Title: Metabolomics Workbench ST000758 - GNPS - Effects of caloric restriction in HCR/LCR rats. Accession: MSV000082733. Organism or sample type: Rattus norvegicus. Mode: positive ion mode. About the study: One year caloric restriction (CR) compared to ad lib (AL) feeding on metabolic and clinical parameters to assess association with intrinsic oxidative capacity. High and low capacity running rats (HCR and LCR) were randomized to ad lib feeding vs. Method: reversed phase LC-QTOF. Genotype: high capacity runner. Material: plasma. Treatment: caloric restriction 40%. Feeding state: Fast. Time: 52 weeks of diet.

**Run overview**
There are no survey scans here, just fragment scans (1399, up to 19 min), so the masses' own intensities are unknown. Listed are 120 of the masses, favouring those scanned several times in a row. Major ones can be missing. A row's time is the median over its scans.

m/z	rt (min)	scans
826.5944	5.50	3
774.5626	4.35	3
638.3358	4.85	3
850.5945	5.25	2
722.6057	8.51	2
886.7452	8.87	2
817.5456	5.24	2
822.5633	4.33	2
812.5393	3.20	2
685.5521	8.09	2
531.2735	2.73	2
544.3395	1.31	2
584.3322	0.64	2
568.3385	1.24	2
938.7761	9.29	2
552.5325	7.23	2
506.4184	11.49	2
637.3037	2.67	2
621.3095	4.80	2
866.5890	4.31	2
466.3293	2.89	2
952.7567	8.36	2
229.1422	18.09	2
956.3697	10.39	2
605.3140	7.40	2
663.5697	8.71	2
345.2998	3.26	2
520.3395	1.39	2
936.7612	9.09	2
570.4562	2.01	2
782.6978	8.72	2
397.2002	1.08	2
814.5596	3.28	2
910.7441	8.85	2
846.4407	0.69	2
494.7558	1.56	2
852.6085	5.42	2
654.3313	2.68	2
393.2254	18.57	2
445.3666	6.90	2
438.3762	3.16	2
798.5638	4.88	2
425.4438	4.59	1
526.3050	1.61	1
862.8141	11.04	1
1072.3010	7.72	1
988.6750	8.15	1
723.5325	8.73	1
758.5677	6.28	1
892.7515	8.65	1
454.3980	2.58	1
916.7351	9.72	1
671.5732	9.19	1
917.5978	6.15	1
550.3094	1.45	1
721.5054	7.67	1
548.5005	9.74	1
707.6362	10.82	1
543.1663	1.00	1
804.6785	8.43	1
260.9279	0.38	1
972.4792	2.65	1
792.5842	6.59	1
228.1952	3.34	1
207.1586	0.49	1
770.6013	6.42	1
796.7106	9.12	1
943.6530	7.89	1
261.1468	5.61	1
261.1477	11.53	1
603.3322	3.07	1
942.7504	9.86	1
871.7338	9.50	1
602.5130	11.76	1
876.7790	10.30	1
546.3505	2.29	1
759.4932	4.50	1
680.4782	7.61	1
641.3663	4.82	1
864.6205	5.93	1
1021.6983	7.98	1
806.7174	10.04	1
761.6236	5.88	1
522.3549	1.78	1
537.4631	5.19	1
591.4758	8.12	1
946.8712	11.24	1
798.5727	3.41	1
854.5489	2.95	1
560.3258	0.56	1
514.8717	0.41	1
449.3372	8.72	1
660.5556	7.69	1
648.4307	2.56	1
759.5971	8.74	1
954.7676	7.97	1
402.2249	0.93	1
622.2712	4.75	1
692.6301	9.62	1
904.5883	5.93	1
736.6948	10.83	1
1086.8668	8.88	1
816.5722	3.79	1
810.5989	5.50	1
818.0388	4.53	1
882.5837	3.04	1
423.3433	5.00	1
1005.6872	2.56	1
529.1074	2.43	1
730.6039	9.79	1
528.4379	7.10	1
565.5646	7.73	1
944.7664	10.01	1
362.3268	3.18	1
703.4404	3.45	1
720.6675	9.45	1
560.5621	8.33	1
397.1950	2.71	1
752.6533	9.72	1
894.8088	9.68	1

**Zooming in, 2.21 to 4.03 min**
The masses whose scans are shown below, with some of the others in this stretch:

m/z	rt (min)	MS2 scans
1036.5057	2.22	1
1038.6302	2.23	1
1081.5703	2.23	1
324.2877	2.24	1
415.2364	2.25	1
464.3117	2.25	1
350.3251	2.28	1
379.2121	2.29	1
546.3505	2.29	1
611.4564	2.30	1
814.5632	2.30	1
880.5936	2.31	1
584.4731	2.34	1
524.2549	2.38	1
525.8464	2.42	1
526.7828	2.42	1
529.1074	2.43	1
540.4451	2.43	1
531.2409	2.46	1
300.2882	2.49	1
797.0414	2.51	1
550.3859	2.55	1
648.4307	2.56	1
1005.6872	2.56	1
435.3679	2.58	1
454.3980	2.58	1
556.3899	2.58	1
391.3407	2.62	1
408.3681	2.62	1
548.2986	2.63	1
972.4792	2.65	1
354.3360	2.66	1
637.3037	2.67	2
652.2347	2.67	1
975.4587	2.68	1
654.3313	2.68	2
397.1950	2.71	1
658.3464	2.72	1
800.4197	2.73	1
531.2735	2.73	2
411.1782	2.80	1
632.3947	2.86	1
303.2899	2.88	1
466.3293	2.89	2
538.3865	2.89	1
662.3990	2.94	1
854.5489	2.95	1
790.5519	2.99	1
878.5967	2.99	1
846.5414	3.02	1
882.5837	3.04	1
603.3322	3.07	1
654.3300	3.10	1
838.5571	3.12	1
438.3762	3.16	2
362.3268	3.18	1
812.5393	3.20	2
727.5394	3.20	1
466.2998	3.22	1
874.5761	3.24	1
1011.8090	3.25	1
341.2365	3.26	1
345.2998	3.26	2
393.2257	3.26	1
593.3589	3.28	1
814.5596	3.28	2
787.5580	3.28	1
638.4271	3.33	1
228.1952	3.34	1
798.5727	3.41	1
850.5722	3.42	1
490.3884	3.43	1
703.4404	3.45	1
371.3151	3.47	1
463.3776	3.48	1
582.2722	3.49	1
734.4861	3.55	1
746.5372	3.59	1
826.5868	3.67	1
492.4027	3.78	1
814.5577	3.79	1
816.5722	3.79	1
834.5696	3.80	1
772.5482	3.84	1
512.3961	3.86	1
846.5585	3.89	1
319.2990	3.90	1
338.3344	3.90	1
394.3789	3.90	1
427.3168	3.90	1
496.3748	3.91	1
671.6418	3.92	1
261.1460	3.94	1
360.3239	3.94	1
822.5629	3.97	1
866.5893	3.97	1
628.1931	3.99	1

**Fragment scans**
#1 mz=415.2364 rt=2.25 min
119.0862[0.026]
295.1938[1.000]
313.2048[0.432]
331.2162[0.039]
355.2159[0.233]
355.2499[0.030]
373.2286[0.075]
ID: Ranked ion formulas (unconfirmed): C19H35N4O4S+, score 0.09. Mass differences fit C2H4O2 to 355.2159.

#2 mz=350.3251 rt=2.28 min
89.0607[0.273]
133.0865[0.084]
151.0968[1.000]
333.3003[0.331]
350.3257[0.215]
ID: Tentatively 2-[2-(2-tridecoxyethoxy)ethoxy]ethanol, CCCCCCCCCCCCCOCCOCCOCCO or a related isomer (C19H40O4, [M+NH4]+).

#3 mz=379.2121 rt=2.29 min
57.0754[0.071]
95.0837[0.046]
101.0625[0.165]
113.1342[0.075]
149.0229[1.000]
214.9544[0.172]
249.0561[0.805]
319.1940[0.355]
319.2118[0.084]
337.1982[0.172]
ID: Ion formula probably C21H31O6+. Another ion of the same compound would help confirm this.

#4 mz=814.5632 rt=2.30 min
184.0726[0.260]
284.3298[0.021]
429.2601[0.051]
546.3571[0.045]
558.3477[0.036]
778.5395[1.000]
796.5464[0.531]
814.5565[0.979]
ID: Ion formula probably C44H81NO10P+. Likely class: Glycerophospholipids.

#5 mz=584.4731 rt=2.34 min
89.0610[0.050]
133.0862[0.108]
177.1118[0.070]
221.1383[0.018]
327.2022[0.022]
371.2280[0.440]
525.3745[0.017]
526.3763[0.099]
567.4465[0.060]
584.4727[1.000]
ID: Fragments: 371.2280 C16H35O9+, 177.1118 C8H17O4+, 133.0862 C6H13O3+. Tentatively CCCCCCCCCCCCCCOCCOCCOCCOCCOCCOCCOCCOCCO or a related isomer (C30H62O9, [M+NH4]+).
Possible structures for C30H62O9 [M+NH4]+ (probability): CCCCCCCCCCCCCCOCCOCCOCCOCCOCCOCCOCCOCCO: 39%; CCCCCCCCCCCCC(C)OCCOCCOCCOCCOCCOCCOCCOCCO (in silico): 5%; not listed: 56%

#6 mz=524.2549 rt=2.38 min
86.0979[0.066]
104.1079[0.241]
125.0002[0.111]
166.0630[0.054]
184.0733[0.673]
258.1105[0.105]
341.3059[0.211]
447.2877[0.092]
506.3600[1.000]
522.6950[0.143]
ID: Low-mass fragments fit 104.1079 C5H14NO+, 86.0979 C5H12N+.

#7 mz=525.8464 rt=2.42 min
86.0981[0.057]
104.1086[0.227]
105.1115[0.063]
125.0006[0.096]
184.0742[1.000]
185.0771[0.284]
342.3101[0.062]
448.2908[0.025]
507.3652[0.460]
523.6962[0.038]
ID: Low-mass fragments fit 104.1086 C5H14NO+, 86.0981 C5H12N+.

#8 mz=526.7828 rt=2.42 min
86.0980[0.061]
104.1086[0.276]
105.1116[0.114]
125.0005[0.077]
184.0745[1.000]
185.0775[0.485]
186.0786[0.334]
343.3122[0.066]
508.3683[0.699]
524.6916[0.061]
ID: Low-mass fragments fit 104.1086 C5H14NO+, 86.0980 C5H12N+.

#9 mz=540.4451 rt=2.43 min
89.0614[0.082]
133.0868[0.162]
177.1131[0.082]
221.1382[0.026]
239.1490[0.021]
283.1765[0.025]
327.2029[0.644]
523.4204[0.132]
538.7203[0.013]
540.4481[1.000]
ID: C28H62NO8+; most likely C28H58O8 as [M+NH4]+. No structure assigned.
Possible structures for C28H58O8 [M+NH4]+ (probability): CCCCCCCCCCCCCCOCCOCCOCCOCCOCCOCCOCCO: 26%; CCCCCCCCCCCCC(C)OCCOCCOCCOCCOCCOCCOCCO (in silico): 6%; not listed: 68%

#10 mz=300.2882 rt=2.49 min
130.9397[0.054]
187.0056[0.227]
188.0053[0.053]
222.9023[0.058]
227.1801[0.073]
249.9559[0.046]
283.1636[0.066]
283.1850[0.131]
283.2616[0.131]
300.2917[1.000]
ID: Ion formula probably C18H38NO2+.

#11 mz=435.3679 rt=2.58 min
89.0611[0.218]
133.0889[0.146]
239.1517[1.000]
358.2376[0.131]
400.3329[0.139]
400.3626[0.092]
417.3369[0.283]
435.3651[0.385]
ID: Tentatively CCCCCCCCCCCCCCOCCOCCOCCOCCOCCO or a related isomer (C24H50O6, [M+H]+). Likely class: Organooxygen compounds.

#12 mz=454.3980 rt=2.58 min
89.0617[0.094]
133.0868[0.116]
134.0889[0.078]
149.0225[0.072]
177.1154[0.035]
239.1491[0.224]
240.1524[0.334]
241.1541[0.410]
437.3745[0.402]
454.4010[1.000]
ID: Ion formula probably C24H54NO6+. The selected precursor is its M+2 isotope peak.

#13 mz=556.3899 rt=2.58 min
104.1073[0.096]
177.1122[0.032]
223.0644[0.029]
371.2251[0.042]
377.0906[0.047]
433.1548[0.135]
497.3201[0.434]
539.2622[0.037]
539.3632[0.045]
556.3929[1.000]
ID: Mass differences fit C3H9N to 497.3201. Low-mass fragments fit 104.1073 C5H14NO+.

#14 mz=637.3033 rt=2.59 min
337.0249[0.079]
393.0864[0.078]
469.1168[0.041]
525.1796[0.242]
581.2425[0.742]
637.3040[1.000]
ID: Ion formula probably C33H51O8P2+. Another ion of the same compound would help confirm this.

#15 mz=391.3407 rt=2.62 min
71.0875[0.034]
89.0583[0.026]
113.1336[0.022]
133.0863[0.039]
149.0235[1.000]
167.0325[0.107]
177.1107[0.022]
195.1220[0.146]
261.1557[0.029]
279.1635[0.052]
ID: The ion is C22H47O5+. Another ion of the same compound would help confirm this.

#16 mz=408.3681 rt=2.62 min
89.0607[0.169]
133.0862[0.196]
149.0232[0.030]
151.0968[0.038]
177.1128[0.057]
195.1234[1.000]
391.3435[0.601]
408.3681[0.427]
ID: Fragment formulas: 391.3435 C22H47O5+, 195.1234 C8H19O5+. Tentatively 2-[2-[2-(2-tetradecoxyethoxy)ethoxy]ethoxy]ethanol, CCCCCCCCCCCCCCOCCOCCOCCOCCO or a related isomer (C22H46O5, [M+NH4]+). Likely class: Organooxygen compounds.

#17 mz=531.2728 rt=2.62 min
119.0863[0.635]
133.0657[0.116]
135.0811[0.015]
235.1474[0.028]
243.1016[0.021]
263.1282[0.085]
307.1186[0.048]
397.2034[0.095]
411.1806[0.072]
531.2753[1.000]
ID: Ion formula probably C33H39O6+. Another ion of the same compound would help confirm this.

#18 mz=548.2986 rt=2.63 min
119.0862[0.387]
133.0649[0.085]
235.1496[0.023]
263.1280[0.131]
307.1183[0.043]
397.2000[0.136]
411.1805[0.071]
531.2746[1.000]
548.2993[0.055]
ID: C33H42NO6+; most likely C33H38O6 as [M+NH4]+. No structure assigned.

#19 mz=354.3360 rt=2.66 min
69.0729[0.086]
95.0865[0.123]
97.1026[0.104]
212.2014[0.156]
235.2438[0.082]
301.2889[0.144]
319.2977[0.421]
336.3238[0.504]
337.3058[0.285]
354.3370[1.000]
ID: The ion is C22H44NO2+. A better scan would help confirm this.

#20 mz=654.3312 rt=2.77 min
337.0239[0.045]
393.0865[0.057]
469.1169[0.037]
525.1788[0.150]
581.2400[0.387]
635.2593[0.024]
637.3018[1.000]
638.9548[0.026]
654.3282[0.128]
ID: Fragments: 637.3018 C33H51O8P2+, 581.2400 C29H43O8P2+. Tentatively CC(C)(C)c1ccc(OP2(=O)OCC3(CO2)COP(=O)(Oc2ccc(C(C)(C)C)cc2C(C)(C)C)OC3)c(C(C)(C)C)c1 (C33H50O8P2, [M+NH4]+).
Possible structures for C33H50O8P2 [M+NH4]+ (probability): CC(C)(C)c1ccc(OP2(=O)OCC3(CO2)COP(=O)(Oc2ccc(C(C)(C)C)cc2C(C)(C)C)OC3)c(C(C)(C)C)c1: 63%; not listed: 37%

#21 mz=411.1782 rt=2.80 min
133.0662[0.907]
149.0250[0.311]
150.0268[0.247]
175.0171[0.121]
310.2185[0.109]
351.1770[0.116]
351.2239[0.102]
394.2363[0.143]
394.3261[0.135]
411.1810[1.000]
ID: Ion formula probably C24H27O6+.

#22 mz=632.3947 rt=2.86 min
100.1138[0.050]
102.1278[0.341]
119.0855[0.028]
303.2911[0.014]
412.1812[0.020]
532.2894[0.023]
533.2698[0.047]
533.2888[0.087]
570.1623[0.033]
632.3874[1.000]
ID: Low-mass fragments fit 102.1278 C6H16N+, 100.1138 C6H14N+.

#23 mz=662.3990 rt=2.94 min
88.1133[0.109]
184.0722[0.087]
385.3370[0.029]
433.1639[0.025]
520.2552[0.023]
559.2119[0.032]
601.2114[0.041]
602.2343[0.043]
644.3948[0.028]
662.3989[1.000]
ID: Mass differences fit H2O to 644.3948. Low-mass fragments fit 88.1133 C5H14N+.

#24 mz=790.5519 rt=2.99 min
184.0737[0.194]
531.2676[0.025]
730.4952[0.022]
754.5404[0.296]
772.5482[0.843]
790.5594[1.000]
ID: Assigned product ions: 772.5482 C42H79NO9P+, 754.5404 C42H77NO8P+. Ion formula probably C42H81NO10P+.

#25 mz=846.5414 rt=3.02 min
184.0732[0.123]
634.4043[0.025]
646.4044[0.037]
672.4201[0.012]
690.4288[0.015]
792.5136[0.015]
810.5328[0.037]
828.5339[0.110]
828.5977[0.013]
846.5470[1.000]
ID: Mass differences fit H2O to 828.5339, 3 H2O to 792.5136.

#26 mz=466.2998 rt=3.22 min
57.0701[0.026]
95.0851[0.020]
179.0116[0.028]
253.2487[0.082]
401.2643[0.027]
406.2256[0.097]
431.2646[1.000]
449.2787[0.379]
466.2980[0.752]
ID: Mass differences fit NH3 to 449.2787, H2O + NH3 to 431.2646.

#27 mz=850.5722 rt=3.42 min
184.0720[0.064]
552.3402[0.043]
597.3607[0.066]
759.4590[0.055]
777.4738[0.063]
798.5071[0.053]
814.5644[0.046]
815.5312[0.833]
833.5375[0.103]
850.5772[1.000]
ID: Ion formula probably C48H76N5O8+.

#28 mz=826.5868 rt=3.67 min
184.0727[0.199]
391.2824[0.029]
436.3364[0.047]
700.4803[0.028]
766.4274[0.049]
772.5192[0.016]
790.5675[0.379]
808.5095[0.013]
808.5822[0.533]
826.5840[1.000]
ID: Mass differences fit H2O to 808.5822, 2 H2O to 790.5675.

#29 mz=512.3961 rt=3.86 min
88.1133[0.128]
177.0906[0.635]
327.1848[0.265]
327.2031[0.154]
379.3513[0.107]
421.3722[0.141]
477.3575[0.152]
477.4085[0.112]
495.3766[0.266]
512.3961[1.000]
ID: Ion formula probably C29H54NO6+. A better scan would help confirm this.

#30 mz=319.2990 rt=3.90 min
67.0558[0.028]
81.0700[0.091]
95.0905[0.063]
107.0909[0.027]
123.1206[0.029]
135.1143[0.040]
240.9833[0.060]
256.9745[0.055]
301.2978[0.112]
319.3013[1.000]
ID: Ion formula probably C22H39O+. A better scan would help confirm this.

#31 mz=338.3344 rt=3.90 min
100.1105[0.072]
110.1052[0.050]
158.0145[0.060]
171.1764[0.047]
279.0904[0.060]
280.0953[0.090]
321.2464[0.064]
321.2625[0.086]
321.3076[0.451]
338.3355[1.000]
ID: Not annotated.

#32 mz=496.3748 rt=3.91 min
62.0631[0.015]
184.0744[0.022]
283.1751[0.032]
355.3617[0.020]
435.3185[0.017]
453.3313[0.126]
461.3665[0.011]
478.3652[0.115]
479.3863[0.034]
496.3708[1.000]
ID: Mass differences fit H2O to 478.3652, C2H8NO4P to 355.3617.

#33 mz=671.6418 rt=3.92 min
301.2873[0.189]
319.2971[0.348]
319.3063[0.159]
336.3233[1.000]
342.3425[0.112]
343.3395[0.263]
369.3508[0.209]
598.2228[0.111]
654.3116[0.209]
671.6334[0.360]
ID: Ion formula probably C44H83N2O2+. Another ion of the same compound would help confirm this.

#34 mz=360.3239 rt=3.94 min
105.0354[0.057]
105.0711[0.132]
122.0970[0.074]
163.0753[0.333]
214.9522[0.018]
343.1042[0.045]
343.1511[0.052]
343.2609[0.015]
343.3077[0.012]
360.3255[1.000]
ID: The ion is C24H42NO+.

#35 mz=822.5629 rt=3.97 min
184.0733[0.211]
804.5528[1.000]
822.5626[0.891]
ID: Probably PC 38:6;O, C46H80NO9P, as [M+H]+.

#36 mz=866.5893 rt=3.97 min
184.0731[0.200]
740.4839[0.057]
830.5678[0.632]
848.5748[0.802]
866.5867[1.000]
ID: Fragments: 848.5748 C48H83NO9P+, 830.5678 C48H81NO8P+, 740.4839 C40H71NO9P+, 184.0731 C5H15NO4P+. Tentatively the lipid PC 40:6;O2 (C48H84NO10P, [M+H]+).

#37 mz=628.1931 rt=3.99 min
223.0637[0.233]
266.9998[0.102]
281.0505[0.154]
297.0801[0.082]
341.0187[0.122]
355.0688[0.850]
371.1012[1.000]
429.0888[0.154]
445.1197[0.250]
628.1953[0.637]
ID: Ranked ion formulas (unconfirmed): C30H34N3O10S+, score 0.14.

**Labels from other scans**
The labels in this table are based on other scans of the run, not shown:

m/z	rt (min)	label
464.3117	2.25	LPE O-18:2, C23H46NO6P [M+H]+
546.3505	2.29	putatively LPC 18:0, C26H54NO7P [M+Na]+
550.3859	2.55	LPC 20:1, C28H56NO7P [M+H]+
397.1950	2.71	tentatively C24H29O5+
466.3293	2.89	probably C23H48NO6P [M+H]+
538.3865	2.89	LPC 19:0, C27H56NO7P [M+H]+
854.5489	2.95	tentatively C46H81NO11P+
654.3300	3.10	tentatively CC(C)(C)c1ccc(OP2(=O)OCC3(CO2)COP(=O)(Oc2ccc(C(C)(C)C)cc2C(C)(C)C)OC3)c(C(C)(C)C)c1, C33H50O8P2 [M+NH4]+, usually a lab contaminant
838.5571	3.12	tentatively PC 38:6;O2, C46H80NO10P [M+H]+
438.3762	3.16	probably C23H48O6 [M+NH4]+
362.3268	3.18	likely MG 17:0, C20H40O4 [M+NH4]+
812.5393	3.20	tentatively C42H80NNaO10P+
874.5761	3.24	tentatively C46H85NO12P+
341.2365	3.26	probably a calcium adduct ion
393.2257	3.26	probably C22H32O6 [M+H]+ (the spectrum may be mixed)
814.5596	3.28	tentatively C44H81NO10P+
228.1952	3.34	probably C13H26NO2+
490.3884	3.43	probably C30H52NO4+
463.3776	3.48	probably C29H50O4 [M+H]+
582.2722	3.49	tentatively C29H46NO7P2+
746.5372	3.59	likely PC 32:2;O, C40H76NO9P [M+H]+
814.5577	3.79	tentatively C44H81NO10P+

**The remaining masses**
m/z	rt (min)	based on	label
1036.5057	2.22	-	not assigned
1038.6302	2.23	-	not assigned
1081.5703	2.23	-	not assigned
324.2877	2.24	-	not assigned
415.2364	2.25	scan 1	not assigned
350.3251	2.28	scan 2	tentatively 2-[2-(2-tridecoxyethoxy)ethoxy]ethanol or an isomer, C19H40O4 [M+NH4]+, usually a lab contaminant
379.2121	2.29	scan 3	tentatively C21H31O6+
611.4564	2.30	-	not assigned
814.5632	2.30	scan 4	tentatively C44H81NO10P+
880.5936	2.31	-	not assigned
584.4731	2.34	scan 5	tentatively CCCCCCCCCCCCCCOCCOCCOCCOCCOCCOCCOCCOCCO or an isomer, C30H62O9 [M+NH4]+, usually a lab contaminant
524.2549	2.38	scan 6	not assigned
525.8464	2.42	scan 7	not assigned
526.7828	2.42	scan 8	not assigned
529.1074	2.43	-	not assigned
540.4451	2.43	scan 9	probably C28H58O8 [M+NH4]+, in a PEG-type series, so probably a contaminant
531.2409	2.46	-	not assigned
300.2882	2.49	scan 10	tentatively C18H38NO2+
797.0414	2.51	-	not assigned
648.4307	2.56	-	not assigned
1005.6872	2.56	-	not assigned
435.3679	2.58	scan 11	tentatively CCCCCCCCCCCCCCOCCOCCOCCOCCOCCO or an isomer, C24H50O6 [M+H]+, usually a lab contaminant
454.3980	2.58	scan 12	perhaps an isotope peak of C24H54NO6+
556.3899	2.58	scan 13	not assigned
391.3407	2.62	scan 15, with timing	probably [M+H]+ of the molecule that gives 408.3681 (C22H46O5), usually a lab contaminant
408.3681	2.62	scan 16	tentatively 2-[2-[2-(2-tetradecoxyethoxy)ethoxy]ethoxy]ethanol or an isomer, C22H46O5 [M+NH4]+, usually a lab contaminant
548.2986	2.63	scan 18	probably C33H38O6 [M+NH4]+
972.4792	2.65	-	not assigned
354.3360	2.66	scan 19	probably C22H44NO2+
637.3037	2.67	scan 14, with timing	probably [M+H]+ of the molecule that gives 654.3313 (C33H50O8P2), usually a lab contaminant
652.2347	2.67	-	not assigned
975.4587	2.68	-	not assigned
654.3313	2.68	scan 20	tentatively CC(C)(C)c1ccc(OP2(=O)OCC3(CO2)COP(=O)(Oc2ccc(C(C)(C)C)cc2C(C)(C)C)OC3)c(C(C)(C)C)c1, C33H50O8P2 [M+NH4]+, usually a lab contaminant
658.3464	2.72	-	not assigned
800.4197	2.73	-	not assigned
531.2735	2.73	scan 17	tentatively C33H39O6+
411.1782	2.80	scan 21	tentatively C24H27O6+
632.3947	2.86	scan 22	not assigned
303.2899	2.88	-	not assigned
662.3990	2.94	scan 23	not assigned
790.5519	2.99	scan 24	tentatively C42H81NO10P+
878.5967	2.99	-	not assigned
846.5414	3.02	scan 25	not assigned
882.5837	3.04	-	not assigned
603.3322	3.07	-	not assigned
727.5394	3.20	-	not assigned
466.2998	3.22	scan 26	not assigned
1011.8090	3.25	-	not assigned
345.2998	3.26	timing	probably [M+H]+ of the molecule that gives 362.3268 (likely MG 17:0)
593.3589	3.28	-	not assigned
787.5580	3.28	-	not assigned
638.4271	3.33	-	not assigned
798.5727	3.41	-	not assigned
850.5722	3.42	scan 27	tentatively C48H76N5O8+
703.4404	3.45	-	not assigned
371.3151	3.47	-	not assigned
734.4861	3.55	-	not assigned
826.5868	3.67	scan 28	not assigned
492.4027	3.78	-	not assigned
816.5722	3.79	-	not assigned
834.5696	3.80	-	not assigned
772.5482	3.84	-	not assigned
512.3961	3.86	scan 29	tentatively C29H54NO6+
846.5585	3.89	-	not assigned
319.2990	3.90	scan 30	tentatively C22H39O+
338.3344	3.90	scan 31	not assigned
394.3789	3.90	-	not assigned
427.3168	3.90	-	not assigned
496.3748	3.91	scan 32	not assigned
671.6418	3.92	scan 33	tentatively C44H83N2O2+
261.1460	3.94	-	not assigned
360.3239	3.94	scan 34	probably C24H42NO+
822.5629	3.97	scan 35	likely PC 38:6;O, C46H80NO9P [M+H]+
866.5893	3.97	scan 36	tentatively PC 40:6;O2, C48H84NO10P [M+H]+
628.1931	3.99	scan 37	not assigned

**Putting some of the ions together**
- At 2.62 min, 2 masses probably come from one molecule, tentatively 2-[2-[2-(2-tetradecoxyethoxy)ethoxy]ethoxy]ethanol or an isomer (C22H46O5), usually a lab contaminant: 408.3681 [M+NH4]+ and 391.3407 [M+H]+.
- At 2.68 min, 2 masses probably come from one molecule, tentatively CC(C)(C)c1ccc(OP2(=O)OCC3(CO2)COP(=O)(Oc2ccc(C(C)(C)C)cc2C(C)(C)C)OC3)c(C(C)(C)C)c1 (C33H50O8P2), usually a lab contaminant: 654.3313 [M+NH4]+ and 637.3037 [M+H]+.
- At 3.18 min, 2 masses probably come from one molecule, likely MG 17:0 (C20H40O4): 362.3268 [M+NH4]+ and 345.2998 [M+H]+.